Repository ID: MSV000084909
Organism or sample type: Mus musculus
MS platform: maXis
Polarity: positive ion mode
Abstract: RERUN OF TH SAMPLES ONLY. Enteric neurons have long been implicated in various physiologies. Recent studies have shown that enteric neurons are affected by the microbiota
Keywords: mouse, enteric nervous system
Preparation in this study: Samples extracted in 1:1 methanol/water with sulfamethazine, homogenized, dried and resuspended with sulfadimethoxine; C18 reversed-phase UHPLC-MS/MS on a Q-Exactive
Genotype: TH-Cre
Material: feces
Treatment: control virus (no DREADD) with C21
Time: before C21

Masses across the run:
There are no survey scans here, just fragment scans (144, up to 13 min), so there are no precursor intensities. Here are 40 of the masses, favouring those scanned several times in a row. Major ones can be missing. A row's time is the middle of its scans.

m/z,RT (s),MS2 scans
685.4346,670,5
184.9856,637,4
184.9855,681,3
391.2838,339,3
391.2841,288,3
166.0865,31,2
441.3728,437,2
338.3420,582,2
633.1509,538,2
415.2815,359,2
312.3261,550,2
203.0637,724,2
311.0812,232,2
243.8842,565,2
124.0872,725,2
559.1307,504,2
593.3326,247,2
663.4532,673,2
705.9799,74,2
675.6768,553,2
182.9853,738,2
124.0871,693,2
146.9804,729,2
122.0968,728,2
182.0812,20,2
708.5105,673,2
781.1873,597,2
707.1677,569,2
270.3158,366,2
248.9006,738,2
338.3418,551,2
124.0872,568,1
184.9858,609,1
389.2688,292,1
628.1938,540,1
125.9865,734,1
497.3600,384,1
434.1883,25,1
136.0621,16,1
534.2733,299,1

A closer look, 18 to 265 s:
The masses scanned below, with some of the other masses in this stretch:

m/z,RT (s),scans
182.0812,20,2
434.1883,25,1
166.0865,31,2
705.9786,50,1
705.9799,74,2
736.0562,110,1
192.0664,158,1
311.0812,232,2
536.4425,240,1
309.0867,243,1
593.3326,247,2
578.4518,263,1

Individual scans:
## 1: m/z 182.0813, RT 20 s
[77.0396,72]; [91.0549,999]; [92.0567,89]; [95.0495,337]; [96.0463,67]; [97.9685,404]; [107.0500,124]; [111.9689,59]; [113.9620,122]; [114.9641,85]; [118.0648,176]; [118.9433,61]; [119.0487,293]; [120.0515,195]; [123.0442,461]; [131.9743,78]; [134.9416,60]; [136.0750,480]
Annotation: [M+H]+ of C9H11NO3, probably Tyrosine, NC(Cc1ccc(O)cc1)C(=O)O. (p = 0.83). Class: Carboxylic acids and derivatives. This scan alone may not settle the call.
Chance of each structure for C9H11NO3 [M+H]+: Tyrosine, NC(Cc1ccc(O)cc1)C(=O)O, p=0.83 | something else, p=0.17
Annotated peaks: 77.0396 = C6H5+ phenyl | 91.0549 = C7H7+ benzyl/tropylium | 95.0495 = C6H7O+ (piece *c1ccc(O)cc1) | 107.0500 = C7H7O+ hydroxybenzyl | 118.0648 = C8H8N+ loss of CH2O2 + H2O | 119.0487 = C8H7O+ loss of CH5NO2 | 123.0442 = C7H7O2+ loss of C2H5NO

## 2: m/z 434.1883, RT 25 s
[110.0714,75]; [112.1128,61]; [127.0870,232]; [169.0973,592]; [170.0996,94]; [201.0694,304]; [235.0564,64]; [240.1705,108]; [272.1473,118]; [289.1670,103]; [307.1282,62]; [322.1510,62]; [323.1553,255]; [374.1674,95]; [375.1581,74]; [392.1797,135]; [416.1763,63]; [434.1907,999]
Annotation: Best ion formula, uncertain: C17H32N5O4S2+. (p = 0.53).
Annotated peaks: 110.0714 = C5H8N3+ | 112.1128 = C7H14N+ | 127.0870 = C6H11N2O+ | 169.0973 = C8H13N2O2+ | 240.1705 = C12H22N3O2+ loss of C5H10N2O2S2 | 272.1473 = C11H20N4O4+• | 322.1510 = C14H28NO3S2+ loss of C3H4N4O | 323.1553 = C15H23N4O2S+ | 374.1674 = C15H28N5O2S2+ loss of C2H4O2 | 392.1797 = C15H30N5O3S2+ loss of C2H2O | 434.1907 = C17H32N5O4S2+ (precursor)

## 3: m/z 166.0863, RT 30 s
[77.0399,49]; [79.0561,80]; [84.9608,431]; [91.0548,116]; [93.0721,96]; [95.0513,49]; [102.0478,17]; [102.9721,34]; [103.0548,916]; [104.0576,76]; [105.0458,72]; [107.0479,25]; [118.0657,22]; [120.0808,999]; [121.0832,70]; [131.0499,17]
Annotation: [M+H]+ of C9H11NO2, probably Phenylalanine, NC(Cc1ccccc1)C(=O)O. (p = 0.85). Class: Carboxylic acids and derivatives. This scan alone may not settle the call.
Chance of each structure for C9H11NO2 [M+H]+: Phenylalanine, NC(Cc1ccccc1)C(=O)O, p=0.85 | something else, p=0.15
Annotated peaks: 91.0548 = C7H7+ benzyl/tropylium | 103.0548 = C8H7+ loss of CH5NO2 | 120.0808 = C8H10N+ phenylalanine immonium

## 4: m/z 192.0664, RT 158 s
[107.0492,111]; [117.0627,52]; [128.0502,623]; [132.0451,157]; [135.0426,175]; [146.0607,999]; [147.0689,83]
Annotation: [M+H]+ of C10H9NO3, probably (2-oxo-2,3-dihydro-1H-indol-3-yl)acetic acid, O=C(O)CC1C(O)=Nc2ccccc21. (p = 0.86). Class: Indoles and derivatives.
Chance of each structure for C10H9NO3 [M+H]+: (2-oxo-2,3-dihydro-1H-indol-3-yl)acetic acid, O=C(O)CC1C(O)=Nc2ccccc21, p=0.86 | something else, p=0.14
Annotated peaks: 107.0492 = C7H7O+ loss of C3H3NO2 | 128.0502 = C9H6N+ loss of CH2O2 + H2O | 132.0451 = C8H6NO+ (piece *C1C(O)=Nc2ccccc21) | 146.0607 = C9H8NO+ loss of CH2O2

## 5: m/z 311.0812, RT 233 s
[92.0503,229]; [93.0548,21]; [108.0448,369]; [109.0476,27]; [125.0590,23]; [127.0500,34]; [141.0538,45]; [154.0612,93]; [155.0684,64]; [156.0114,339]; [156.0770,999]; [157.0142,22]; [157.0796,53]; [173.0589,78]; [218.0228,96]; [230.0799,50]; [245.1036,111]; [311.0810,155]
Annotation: [M+H]+ of C12H14N4O4S, probably Sulfadimethoxine, COc1cc(NS(=O)(=O)c2ccc(N)cc2)nc(OC)n1. (p = 0.79). Class: Benzene and substituted derivatives.
Chance of each structure for C12H14N4O4S [M+H]+: Sulfadimethoxine, COc1cc(NS(=O)(=O)c2ccc(N)cc2)nc(OC)n1, p=0.79 | sulphamoprine, COc1cc(OC)nc(NS(=O)(=O)c2ccc(N)cc2)n1, p=0.09 | Sulfadoxine, COc1ncnc(NS(=O)(=O)c2ccc(N)cc2)c1OC, p=0.05 | something else, p=0.07
Annotated peaks: 92.0503 = C6H6N+ (piece *c1ccc(N)cc1) | 108.0448 = C6H6NO+ | 154.0612 = C6H8N3O2+ (piece *Nc1cc(OC)nc(OC)n1) | 156.0114 = C6H6NO2S+ (piece *S(=O)(=O)c1ccc(N)cc1) | 156.0770 = C6H10N3O2+ (piece *Nc1cc(OC)nc(OC)n1) | 218.0228 = C6H8N3O4S+ (piece *S(=O)(=O)Nc1cc(OC)nc(OC)n1) | 245.1036 = C12H13N4O2+ loss of H2O2S | 311.0810 = C12H15N4O4S+ (precursor)

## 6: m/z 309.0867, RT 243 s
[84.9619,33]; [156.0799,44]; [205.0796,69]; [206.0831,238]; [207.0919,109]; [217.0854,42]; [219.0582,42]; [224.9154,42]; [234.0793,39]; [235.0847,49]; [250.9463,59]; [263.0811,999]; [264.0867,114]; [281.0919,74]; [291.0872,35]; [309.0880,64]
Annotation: Best ion formula, uncertain: C17H13N2O4+. This spectrum alone may not be enough to confirm it. (p = 0.79).
Chance of each structure for C17H12N2O4 [M+H]+: Flazin, O=C(O)c1cc2c([nH]c3ccccc32)c(-c2ccc(CO)o2)n1, p=0.31 | Chaetominedione, O=c1[nH]c(=O)c(-c2ccc(CO)o2)c2[nH]c3ccccc3cc1-2, p=0.06 | O=C(O)CN1C(=O)c2ccccc2N2C(=O)c3ccccc3C12, p=0.03 | something else, p=0.60
Annotated peaks: 207.0919 = C14H11N2+ loss of C3H2O4 | 263.0811 = C16H11N2O2+ loss of CH2O2 | 281.0919 = C16H13N2O3+ loss of CO | 309.0880 = C17H13N2O4+ (precursor)

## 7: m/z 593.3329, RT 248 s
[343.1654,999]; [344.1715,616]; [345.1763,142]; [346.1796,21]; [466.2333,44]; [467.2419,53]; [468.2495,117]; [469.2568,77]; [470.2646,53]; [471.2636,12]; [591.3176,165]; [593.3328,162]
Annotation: Ion C33H45N4O6+, likely [M+H]+ of C33H44N4O6; structure open. (p = 0.88). Class: Tetrapyrroles and derivatives.
Chance of each structure for C33H44N4O6 [M+H]+: CCC1=C(C)C(=O)NC1CC1=NC(=Cc2[nH]c(CC3NC(=O)C(CC)C3C)c(C)c2CCC(=O)O)C(CCC(=O)O)=C1C (in silico), p=0.12 | CCC=C(C)C(Cc1[nH]c(C=C2N=C(CC3NC(=O)C(C)=C3CC)C(C)=C2CCC(=O)O)c(CCC(=O)O)c1C)NC=O, p=0.04 | something else, p=0.84
Annotated peaks: 343.1654 = C19H23N2O4+ | 344.1715 = C14H24N4O6+• | 466.2333 = C26H32N3O5+ loss of C7H13NO | 468.2495 = C26H34N3O5+ loss of C7H11NO | 470.2646 = C26H36N3O5+ loss of C7H9NO | 593.3328 = C33H45N4O6+ (precursor)

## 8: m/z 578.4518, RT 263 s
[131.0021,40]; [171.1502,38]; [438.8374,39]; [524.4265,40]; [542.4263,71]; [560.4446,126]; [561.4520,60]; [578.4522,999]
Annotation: Best ion formula, uncertain: C33H60N3O5+. (p = 0.82).
Chance of each structure for C33H59N3O5 [M+H]+: CC(=O)NCCCCNCCCNC(=O)CCC(C)C1CCC2C3C(O)C(O)C4CC(O)CCC4(C)C3CCC12C, p=0.38 | something else, p=0.62
Annotated peaks: 171.1502 = C9H19N2O+ | 560.4446 = C33H58N3O4+ loss of H2O | 561.4520 = C33H59N3O4+• | 578.4522 = C33H60N3O5+ (precursor)

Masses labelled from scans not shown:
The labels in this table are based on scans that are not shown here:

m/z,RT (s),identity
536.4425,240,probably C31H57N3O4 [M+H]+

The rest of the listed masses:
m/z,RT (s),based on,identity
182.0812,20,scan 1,"likely Tyrosine, C9H11NO3 [M+H]+"
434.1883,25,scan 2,tentatively C17H32N5O4S2+
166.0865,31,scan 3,"likely Phenylalanine, C9H11NO2 [M+H]+"
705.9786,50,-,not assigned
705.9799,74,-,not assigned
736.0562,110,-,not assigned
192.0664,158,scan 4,"likely (2-oxo-2,3-dihydro-1H-indol-3-yl)acetic acid, C10H9NO3 [M+H]+"
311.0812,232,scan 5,"likely Sulfadimethoxine, C12H14N4O4S [M+H]+, often an added standard"
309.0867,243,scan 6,tentatively C17H13N2O4+
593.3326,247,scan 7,probably C33H44N4O6 [M+H]+
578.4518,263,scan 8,tentatively C33H60N3O5+